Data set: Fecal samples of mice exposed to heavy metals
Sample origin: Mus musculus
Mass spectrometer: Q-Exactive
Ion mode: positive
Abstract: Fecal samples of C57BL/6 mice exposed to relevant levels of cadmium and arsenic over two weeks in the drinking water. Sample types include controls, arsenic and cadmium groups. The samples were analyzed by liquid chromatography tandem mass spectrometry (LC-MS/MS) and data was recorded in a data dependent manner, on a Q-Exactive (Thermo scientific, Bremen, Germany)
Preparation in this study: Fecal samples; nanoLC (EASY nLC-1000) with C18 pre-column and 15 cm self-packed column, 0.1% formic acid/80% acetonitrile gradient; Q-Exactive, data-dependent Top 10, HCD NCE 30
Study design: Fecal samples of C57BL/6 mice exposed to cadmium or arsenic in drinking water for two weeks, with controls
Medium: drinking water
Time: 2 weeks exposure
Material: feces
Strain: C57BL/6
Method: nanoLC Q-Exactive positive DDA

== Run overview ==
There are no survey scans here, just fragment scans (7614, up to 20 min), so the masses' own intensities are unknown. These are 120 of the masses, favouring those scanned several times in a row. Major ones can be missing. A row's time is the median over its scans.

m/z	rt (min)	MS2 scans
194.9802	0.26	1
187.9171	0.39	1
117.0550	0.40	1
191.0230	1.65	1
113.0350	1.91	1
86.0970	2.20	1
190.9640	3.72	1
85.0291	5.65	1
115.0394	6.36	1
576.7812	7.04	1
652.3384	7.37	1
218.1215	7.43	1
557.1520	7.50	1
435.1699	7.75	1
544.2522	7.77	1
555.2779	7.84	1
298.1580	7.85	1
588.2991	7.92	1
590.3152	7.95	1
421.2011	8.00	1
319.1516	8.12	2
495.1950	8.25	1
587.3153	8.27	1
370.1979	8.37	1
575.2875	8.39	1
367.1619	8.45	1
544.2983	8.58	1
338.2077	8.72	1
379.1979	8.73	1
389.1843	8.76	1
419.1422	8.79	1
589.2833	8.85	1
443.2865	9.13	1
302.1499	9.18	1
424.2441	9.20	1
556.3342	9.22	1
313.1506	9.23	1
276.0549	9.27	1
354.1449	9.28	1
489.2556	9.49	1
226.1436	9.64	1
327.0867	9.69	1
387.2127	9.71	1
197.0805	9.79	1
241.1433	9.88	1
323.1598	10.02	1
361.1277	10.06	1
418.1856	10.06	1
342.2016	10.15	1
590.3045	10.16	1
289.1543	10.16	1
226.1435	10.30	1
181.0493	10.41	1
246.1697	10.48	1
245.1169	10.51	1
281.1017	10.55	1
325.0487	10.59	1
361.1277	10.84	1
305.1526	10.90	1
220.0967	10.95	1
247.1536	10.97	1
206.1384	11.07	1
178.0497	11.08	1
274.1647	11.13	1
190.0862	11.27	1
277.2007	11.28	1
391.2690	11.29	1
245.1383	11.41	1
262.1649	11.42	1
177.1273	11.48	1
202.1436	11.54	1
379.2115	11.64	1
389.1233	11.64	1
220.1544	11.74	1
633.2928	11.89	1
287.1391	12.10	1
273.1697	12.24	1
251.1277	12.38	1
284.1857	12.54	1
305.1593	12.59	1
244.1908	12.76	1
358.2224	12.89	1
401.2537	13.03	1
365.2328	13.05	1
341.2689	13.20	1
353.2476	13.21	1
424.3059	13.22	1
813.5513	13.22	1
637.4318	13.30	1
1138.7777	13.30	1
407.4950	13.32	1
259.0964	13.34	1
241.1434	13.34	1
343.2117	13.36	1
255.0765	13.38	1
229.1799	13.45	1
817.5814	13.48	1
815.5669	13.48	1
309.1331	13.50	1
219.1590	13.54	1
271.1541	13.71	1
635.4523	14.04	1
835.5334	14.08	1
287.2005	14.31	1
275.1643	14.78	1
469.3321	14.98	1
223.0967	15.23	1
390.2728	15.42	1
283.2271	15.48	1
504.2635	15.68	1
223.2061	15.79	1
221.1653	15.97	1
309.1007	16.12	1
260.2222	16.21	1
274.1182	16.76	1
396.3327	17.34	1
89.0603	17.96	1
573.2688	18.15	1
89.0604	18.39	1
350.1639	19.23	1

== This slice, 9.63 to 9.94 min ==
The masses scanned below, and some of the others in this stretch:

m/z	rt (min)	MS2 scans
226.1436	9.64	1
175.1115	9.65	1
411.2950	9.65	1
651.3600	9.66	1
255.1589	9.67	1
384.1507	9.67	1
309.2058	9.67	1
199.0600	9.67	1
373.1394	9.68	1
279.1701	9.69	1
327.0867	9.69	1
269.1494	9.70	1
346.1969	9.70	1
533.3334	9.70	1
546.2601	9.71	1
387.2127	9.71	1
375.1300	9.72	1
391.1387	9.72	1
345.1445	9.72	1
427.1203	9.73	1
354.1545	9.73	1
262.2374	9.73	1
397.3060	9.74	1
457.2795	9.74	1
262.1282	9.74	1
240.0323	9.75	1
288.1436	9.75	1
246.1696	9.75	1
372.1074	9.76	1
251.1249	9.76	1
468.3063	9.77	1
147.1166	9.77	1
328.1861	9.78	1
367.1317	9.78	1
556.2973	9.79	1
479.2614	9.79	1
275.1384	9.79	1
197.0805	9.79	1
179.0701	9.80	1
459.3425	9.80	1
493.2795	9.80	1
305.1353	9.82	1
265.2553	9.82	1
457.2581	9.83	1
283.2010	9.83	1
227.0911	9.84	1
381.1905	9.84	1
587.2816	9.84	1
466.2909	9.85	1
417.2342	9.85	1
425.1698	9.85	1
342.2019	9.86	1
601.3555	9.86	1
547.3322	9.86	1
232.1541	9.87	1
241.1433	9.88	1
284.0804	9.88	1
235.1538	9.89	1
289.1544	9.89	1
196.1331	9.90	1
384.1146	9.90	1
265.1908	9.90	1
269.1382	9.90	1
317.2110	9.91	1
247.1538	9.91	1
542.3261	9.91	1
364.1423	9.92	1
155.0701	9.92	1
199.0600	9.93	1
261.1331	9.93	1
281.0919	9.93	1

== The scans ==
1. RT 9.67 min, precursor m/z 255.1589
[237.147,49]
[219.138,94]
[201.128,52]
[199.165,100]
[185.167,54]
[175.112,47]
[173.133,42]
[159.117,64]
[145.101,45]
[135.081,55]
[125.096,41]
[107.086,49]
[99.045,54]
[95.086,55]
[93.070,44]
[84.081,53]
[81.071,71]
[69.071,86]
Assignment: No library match. Formula: undetermined. Losses from the precursor: 2 H2O to 219.138, 3 H2O to 201.128. By mass alone: 107.086 C8H11+, 99.045 C5H7O2+, 95.086 C7H11+, 93.070 C7H9+, 84.081 C5H10N+, 81.071 C6H9+, 69.071 C5H9+. Commonly read as 84.081 (lysine or pipecolate immonium), though other structures fit.

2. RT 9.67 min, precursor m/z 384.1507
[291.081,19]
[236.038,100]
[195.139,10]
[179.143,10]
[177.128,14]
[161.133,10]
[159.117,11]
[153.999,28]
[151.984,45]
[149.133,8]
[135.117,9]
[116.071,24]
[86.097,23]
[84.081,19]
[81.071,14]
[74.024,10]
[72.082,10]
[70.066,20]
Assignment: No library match. Formula: undetermined. By mass alone: 161.133 C12H17+, 159.117 C12H15+, 149.133 C11H17+, 135.117 C10H15+, 116.071 C5H10NO2+, 86.097 C5H12N+, 84.081 C5H10N+, 81.071 C6H9+, 74.024 C2H4NO2+, 72.082 C4H10N+, 70.066 C4H8N+. Commonly read as 86.097 (leucine or isoleucine immonium), 84.081 (lysine or pipecolate immonium), 70.066 (proline immonium), though other structures fit.

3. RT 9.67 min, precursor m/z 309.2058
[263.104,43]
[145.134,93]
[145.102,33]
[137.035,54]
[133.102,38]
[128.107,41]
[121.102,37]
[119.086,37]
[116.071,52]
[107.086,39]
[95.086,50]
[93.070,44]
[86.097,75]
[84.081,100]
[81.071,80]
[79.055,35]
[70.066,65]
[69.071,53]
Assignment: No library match. Formula: undetermined. By mass alone: 145.102 C11H13+, 133.102 C10H13+, 121.102 C9H13+, 119.086 C9H11+, 116.071 C5H10NO2+, 107.086 C8H11+, 95.086 C7H11+, 93.070 C7H9+, 86.097 C5H12N+, 84.081 C5H10N+, 81.071 C6H9+, 79.055 C6H7+, 70.066 C4H8N+, 69.071 C5H9+. Commonly read as 86.097 (leucine or isoleucine immonium), 84.081 (lysine or pipecolate immonium), 70.066 (proline immonium), though other structures fit.

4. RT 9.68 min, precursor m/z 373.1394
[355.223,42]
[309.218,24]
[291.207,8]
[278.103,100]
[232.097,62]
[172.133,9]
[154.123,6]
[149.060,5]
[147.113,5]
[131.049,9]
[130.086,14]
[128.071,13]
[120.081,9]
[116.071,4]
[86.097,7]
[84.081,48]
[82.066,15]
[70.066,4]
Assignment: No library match. Candidate ion formulas, none certain: C19H21N2O6+, score 0.32. By mass alone: 147.113 C6H15N2O2+, 120.081 C8H10N+, 86.097 C5H12N+, 84.081 C5H10N+, 82.066 C5H8N+. Commonly read as 84.081 (lysine or pipecolate immonium), though other structures fit.

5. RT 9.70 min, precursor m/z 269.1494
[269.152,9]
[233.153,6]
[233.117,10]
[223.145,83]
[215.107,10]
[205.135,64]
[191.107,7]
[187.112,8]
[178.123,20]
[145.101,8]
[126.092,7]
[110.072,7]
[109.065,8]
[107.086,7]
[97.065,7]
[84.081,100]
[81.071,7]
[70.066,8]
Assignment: Likely formula C13H20N2O4 ([M+H]+, ion C13H21N2O4+). Class: Carboxylic acids and derivatives.
Peaks:
70.066: C4H8N+
81.071: C6H9+
84.081: C5H10N+
97.065: C6H9O+
107.086: C8H11+
109.065: C7H9O+
126.092: C7H12NO+
145.101: C11H13+
178.123: C11H16NO+
191.107: C12H15O2+
205.135: C12H17N2O+
223.145: C12H19N2O2+
269.152: C13H21N2O4+ precursor

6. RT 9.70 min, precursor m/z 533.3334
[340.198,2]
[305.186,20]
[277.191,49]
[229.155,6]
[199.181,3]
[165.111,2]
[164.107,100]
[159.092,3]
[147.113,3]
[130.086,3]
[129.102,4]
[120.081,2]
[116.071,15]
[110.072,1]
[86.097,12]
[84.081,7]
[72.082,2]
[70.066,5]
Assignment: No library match. Candidate ion formulas, none certain: C28H45N4O6+, score 0.10. By mass alone: 116.071 C5H10NO2+, 86.097 C5H12N+, 84.081 C5H10N+, 70.066 C4H8N+.

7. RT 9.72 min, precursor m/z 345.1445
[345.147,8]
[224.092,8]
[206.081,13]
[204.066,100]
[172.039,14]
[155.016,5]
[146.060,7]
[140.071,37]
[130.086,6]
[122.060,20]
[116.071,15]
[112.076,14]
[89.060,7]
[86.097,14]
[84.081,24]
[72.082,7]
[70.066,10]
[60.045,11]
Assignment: Tentative composition C18H21N2O5+. This spectrum alone may not be enough to confirm it.
Peaks:
60.045: C2H6NO+
70.066: C4H8N+
72.082: C4H10N+
84.081: C5H10N+
86.097: C5H12N+
112.076: C6H10NO+
116.071: C5H10NO2+
122.060: C7H8NO+
130.086: C6H12NO2+
140.071: C7H10NO2+
146.060: C9H8NO+
172.039: C10H6NO2+
204.066: C11H10NO3+
206.081: C11H12NO3+
224.092: C11H14NO4+
345.147: C18H21N2O5+ precursor
Ranked candidates for C18H20N2O5 [M+H]+:
0.45 Tyr-Tyr, NC(Cc1ccc(O)cc1)C(=O)NC(Cc1ccc(O)cc1)C(=O)O
0.55 something else

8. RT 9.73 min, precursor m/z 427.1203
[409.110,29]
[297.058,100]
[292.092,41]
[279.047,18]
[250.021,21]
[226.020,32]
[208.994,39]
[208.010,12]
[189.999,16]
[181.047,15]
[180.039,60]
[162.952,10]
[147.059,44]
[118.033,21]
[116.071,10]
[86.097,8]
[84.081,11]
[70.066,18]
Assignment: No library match. Candidate ion formulas, none certain: C15H27N2O8S2+, score 0.10. Losses from the precursor: H2O to 409.110. By mass alone: 116.071 C5H10NO2+, 86.097 C5H12N+, 84.081 C5H10N+, 70.066 C4H8N+. Commonly read as 70.066 (proline immonium), though other structures fit.

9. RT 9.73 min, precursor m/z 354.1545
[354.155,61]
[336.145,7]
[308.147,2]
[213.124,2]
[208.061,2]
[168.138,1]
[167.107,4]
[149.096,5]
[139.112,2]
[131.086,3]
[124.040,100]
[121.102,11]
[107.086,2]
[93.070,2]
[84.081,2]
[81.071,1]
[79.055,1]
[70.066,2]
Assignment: Likely formula C17H23NO7 ([M+H]+, ion C17H24NO7+). A better scan would help confirm this.
Peaks:
121.102: C9H13+
124.040: C6H6NO2+
149.096: C10H13O+
336.145: C17H22NO6+
354.155: C17H24NO7+ precursor

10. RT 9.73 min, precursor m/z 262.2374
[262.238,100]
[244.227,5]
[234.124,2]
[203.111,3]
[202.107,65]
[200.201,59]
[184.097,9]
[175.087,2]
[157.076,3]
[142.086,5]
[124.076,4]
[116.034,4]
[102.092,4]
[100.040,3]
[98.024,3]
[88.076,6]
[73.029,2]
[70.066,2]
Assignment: Tentative composition C14H32NO3+. A better scan would help confirm this.

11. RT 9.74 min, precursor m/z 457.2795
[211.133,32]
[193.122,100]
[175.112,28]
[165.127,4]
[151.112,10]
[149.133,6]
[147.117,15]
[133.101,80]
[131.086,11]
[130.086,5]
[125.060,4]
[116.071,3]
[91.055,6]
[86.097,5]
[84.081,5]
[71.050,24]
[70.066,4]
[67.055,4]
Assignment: Tentative composition C24H41O8+.
Peaks:
67.055: C5H7+
71.050: C4H7O+
91.055: C7H7+
131.086: C10H11+
133.101: C10H13+
147.117: C11H15+
149.133: C11H17+
151.112: C10H15O+
175.112: C12H15O+
193.122: C12H17O2+
211.133: C12H19O3+

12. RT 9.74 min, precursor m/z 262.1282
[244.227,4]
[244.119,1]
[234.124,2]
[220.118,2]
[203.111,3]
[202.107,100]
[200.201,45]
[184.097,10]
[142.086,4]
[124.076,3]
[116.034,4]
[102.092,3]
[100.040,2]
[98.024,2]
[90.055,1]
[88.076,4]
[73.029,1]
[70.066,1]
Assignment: Likely formula C11H19NO6 ([M+H]+, ion C11H20NO6+). Class: Carboxylic acids and derivatives.
Peaks:
88.076: C4H10NO+
142.086: C7H12NO2+
184.097: C9H14NO3+
202.107: C9H16NO4+
Ranked candidates for C11H19NO6 [M+H]+:
0.15 CC(=O)OCC(C)(C)C(O)C(=O)NCCC(=O)O (in silico)
0.04 CC(=O)OC(=O)CCNC(=O)C(O)C(C)(C)CO
0.81 something else

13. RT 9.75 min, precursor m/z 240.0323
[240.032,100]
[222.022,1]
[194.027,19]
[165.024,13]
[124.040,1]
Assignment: Likely formula C10H9NO4S ([M+H]+, ion C10H10NO4S+).
Peaks:
165.024: C8H7NOS+•
194.027: C9H8NO2S+
240.032: C10H10NO4S+ precursor
Ranked candidates for C10H9NO4S [M+H]+:
0.06 3-(1,3-benzothiazol-6-yl)-2,3-dihydroxypropanoic acid, O=C(O)C(O)C(O)c1ccc2ncsc2c1
0.05 3-(1,3-benzothiazol-2-yl)-2,3-dihydroxypropanoic acid, O=C(O)C(O)C(O)c1nc2ccccc2s1
0.89 something else

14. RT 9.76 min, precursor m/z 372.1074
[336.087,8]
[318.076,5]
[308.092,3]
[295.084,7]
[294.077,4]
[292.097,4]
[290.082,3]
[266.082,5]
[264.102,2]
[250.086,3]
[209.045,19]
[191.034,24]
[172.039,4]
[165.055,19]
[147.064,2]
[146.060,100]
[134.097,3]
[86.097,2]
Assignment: Likely formula C19H17NO7 ([M+H]+, ion C19H18NO7+).
Peaks:
146.060: C9H8NO+
165.055: C9H9O3+
172.039: C10H6NO2+
191.034: C10H7O4+
209.045: C10H9O5+
266.082: C16H12NO3+
292.097: C18H14NO3+
318.076: C19H12NO4+
336.087: C19H14NO5+

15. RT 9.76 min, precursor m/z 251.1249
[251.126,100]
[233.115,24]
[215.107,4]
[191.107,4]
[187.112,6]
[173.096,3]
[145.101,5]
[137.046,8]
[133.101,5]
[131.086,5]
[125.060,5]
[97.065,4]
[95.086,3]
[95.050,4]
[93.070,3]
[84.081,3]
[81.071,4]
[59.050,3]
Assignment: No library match. Formula: undetermined. Losses from the precursor: H2O to 233.115. By mass alone: 97.065 C6H9O+, 95.086 C7H11+, 95.050 C6H7O+, 93.070 C7H9+, 84.081 C5H10N+, 81.071 C6H9+, 59.050 C3H7O+.

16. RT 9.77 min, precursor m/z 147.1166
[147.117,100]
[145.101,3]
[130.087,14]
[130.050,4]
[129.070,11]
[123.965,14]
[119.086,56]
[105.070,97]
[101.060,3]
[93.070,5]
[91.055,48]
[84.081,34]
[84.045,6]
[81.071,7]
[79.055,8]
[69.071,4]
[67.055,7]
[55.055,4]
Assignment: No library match. Formula: undetermined. Losses from the precursor: C2H4 to 119.086, C3H6 to 105.070, C4H8 to 91.055. By mass alone: 119.086 C9H11+, 105.070 C8H9+, 93.070 C7H9+, 91.055 C7H7+, 81.071 C6H9+, 79.055 C6H7+, 67.055 C5H7+. Commonly read as 91.055 (benzyl or tropylium), though other structures fit.

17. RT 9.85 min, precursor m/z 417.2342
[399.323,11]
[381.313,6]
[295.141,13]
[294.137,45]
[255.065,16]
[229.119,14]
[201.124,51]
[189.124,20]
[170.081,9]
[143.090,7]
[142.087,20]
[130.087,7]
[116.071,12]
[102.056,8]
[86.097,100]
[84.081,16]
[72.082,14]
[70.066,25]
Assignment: Likely formula C18H32N4O7 ([M+H]+, ion C18H33N4O7+). Class: Polypeptides. A better scan would help confirm this.
Peaks:
70.066: C4H8N+
72.082: C4H10N+
84.081: C5H10N+
86.097: C5H12N+
102.056: C4H8NO2+
116.071: C5H10NO2+
130.087: C6H12NO2+
142.087: C7H12NO2+
170.081: C8H12NO3+
189.124: C8H17N2O3+
201.124: C9H17N2O3+
229.119: C10H17N2O4+

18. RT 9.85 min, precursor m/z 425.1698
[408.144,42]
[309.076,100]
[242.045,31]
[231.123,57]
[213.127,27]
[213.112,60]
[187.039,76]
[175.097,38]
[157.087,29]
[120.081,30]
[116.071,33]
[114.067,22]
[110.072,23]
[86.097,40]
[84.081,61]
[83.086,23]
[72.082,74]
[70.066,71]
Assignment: Likely formula C23H24N2O6 ([M+H]+, ion C23H25N2O6+). A better scan would help confirm this.
Peaks:
70.066: C4H8N+
72.082: C4H10N+
83.086: C6H11+
84.081: C5H10N+
86.097: C5H12N+
116.071: C5H10NO2+
120.081: C8H10N+
157.087: C8H13O3+
175.097: C8H15O4+
187.039: C11H7O3+
213.112: C11H17O4+
231.123: C11H19O5+
242.045: C13H8NO4+
309.076: C18H13O5+
408.144: C23H22NO6+

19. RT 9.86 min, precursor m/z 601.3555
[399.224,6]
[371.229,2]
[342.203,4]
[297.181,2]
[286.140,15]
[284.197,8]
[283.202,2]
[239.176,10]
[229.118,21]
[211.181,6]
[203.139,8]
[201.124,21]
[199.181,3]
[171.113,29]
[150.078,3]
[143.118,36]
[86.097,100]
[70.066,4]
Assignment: Likely formula C27H48N6O9 ([M+H]+, ion C27H49N6O9+). Class: Carboxylic acids and derivatives.
Peaks:
86.097: C5H12N+
143.118: C7H15N2O+
171.113: C8H15N2O2+
201.124: C9H17N2O3+
203.139: C9H19N2O3+
211.181: C12H23N2O+
229.118: C10H17N2O4+
239.176: C13H23N2O2+
284.197: C14H26N3O3+
286.140: C12H20N3O5+
399.224: C18H31N4O6+

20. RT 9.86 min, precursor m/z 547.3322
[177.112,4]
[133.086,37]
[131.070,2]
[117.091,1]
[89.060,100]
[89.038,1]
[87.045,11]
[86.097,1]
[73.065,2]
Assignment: Likely dodecaethylene glycol, OCCOCCOCCOCCOCCOCCOCCOCCOCCOCCOCCOCCO (C24H50O13, [M+H]+). Class: Organooxygen compounds.
Peaks:
87.045: C4H7O2+
89.060: C4H9O2+
133.086: C6H13O3+
Ranked candidates for C24H50O13 [M+H]+:
0.84 dodecaethylene glycol, OCCOCCOCCOCCOCCOCCOCCOCCOCCOCCOCCOCCO
0.16 something else

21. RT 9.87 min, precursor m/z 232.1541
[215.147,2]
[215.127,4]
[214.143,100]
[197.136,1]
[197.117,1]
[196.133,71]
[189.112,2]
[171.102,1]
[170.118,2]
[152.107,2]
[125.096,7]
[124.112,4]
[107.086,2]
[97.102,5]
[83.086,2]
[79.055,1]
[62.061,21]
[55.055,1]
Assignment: The ion is C11H22NO4+.

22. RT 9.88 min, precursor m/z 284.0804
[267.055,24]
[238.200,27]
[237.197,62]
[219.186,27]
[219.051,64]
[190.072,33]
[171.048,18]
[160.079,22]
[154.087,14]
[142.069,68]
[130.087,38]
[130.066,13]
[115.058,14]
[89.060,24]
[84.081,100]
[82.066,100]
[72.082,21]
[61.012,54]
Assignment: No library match. Candidate ion formulas, none certain: C9H18NO7S+, score 0.46. Losses from the precursor: NH3 to 267.055. By mass alone: 130.066 C9H8N+, 89.060 C4H9O2+, 84.081 C5H10N+, 82.066 C5H8N+, 72.082 C4H10N+. Commonly read as 89.060 (polyethylene glycol unit), 84.081 (lysine or pipecolate immonium), though other structures fit.

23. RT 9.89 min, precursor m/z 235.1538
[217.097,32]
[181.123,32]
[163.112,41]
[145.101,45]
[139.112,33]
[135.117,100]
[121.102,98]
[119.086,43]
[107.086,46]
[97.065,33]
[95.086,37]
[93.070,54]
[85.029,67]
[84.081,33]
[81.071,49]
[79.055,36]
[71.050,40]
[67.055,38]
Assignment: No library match. Formula: undetermined. Losses from the precursor: 3 H2O to 181.123. By mass alone: 119.086 C9H11+, 107.086 C8H11+, 95.086 C7H11+, 93.070 C7H9+, 84.081 C5H10N+, 81.071 C6H9+, 79.055 C6H7+, 71.050 C4H7O+, 67.055 C5H7+. Commonly read as 84.081 (lysine or pipecolate immonium), though other structures fit.

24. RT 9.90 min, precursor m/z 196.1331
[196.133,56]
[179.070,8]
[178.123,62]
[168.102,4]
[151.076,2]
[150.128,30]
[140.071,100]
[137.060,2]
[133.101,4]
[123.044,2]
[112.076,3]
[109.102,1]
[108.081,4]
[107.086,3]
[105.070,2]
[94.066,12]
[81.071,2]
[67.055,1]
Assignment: The ion is C11H18NO2+. Possibly formed in the source.
Peaks:
94.066: C6H8N+
133.101: C10H13+
140.071: C7H10NO2+
150.128: C10H16N+
178.123: C11H16NO+
196.133: C11H18NO2+ precursor

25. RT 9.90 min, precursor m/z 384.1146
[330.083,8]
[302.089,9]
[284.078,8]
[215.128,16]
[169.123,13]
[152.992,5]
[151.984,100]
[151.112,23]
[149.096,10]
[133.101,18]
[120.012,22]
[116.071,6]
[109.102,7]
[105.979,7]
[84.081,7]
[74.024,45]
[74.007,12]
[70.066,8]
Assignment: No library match. Candidate ion formulas, none certain: C14H26NO7S2+, score 0.77. Assuming C14H26NO7S2+: peaks explained: 330.083 C14H20NO4S2+, 302.089 C13H20NO3S2+, 284.078 C13H18NO2S2+, 215.128 C11H19O4+, 169.123 C10H17O2+, 151.112 C10H15O+, 149.096 C10H13O+, 133.101 C10H13+, 120.012 C3H6NO2S+, 116.071 C5H10NO2+, 109.102 C8H13+, 105.979 C2H4NS2+, 84.081 C5H10N+, 74.024 C2H4NO2+, 74.007 C2H4NS+, 70.066 C4H8N+.

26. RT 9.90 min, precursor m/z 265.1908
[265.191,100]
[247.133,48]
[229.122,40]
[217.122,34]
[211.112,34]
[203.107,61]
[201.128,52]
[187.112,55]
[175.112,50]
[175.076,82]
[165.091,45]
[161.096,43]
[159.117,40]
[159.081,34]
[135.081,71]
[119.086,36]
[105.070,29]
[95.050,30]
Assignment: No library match. Candidate ion formulas, none certain: C15H25N2O2+, score 0.27. By mass alone: 159.117 C12H15+, 119.086 C9H11+, 105.070 C8H9+, 95.050 C6H7O+.

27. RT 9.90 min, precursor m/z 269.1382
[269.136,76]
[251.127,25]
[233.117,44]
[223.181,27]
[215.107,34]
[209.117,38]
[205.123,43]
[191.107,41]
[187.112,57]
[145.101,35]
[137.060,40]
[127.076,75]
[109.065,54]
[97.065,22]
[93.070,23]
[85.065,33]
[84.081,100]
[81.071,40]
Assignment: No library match. Formula: undetermined. Losses from the precursor: 2 H2O to 233.117, 3 H2O to 215.107, C2H4O2 to 209.117, CH2O2 + H2O to 205.123. By mass alone: 145.101 C11H13+, 97.065 C6H9O+, 93.070 C7H9+, 85.065 C5H9O+, 84.081 C5H10N+, 81.071 C6H9+. Commonly read as 84.081 (lysine or pipecolate immonium), though other structures fit.

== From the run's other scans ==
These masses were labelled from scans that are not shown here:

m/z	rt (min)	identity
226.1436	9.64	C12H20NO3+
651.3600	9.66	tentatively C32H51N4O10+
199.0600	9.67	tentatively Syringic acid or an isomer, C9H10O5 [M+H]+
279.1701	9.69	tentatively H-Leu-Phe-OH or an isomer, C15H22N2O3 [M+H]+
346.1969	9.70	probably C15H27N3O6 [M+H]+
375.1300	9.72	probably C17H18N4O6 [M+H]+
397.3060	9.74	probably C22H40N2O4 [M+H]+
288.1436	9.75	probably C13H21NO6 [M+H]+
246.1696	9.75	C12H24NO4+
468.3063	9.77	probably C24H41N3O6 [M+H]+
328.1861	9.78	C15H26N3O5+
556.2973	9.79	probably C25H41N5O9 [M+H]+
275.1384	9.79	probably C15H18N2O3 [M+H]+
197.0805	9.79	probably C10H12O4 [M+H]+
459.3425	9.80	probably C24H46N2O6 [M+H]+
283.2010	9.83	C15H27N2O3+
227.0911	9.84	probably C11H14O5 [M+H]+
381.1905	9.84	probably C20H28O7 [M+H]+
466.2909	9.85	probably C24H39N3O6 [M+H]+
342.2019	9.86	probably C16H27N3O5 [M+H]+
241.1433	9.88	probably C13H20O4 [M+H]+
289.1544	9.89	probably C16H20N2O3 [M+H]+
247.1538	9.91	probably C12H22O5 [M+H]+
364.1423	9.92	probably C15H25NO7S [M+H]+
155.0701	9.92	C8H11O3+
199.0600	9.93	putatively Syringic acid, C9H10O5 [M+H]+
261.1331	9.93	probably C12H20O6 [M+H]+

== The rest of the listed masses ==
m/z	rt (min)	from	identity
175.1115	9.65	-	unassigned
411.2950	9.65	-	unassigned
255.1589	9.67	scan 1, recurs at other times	unassigned (perhaps background, or a peak's tail)
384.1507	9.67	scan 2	unassigned
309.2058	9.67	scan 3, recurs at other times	unassigned (perhaps background, or a peak's tail)
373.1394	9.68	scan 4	unassigned
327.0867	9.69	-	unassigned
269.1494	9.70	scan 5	probably C13H20N2O4 [M+H]+
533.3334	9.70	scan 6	unassigned
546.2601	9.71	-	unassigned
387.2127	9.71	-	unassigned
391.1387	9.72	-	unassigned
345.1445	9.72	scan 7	tentatively C18H21N2O5+
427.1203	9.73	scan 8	unassigned
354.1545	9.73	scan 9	probably C17H23NO7 [M+H]+
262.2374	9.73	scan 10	tentatively C14H32NO3+
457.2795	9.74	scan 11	tentatively C24H41O8+
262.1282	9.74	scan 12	probably C11H19NO6 [M+H]+
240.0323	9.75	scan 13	probably C10H9NO4S [M+H]+
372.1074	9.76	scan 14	probably C19H17NO7 [M+H]+
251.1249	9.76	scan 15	unassigned
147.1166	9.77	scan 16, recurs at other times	unassigned (perhaps background, or a peak's tail)
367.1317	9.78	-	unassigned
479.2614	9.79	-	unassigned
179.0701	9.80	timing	probably [M+H-H2O]+ of the molecule that gives 197.0805 (C10H12O4)
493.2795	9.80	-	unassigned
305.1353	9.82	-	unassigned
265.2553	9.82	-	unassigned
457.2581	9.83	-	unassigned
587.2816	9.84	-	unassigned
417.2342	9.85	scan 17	probably C18H32N4O7 [M+H]+
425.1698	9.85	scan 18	probably C23H24N2O6 [M+H]+
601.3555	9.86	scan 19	probably C27H48N6O9 [M+H]+
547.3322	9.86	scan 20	likely dodecaethylene glycol, C24H50O13 [M+H]+, usually a lab contaminant
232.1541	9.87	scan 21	probably C11H22NO4+
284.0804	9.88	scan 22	unassigned
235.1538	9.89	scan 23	unassigned
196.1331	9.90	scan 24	C11H18NO2+
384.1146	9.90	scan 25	unassigned
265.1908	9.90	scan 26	unassigned
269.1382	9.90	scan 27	unassigned
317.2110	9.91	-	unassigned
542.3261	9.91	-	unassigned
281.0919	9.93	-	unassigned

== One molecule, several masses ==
- At 9.79 min, 2 masses probably come from one molecule, C10H12O4: 197.0805 [M+H]+ and 179.0701 [M+H-H2O]+.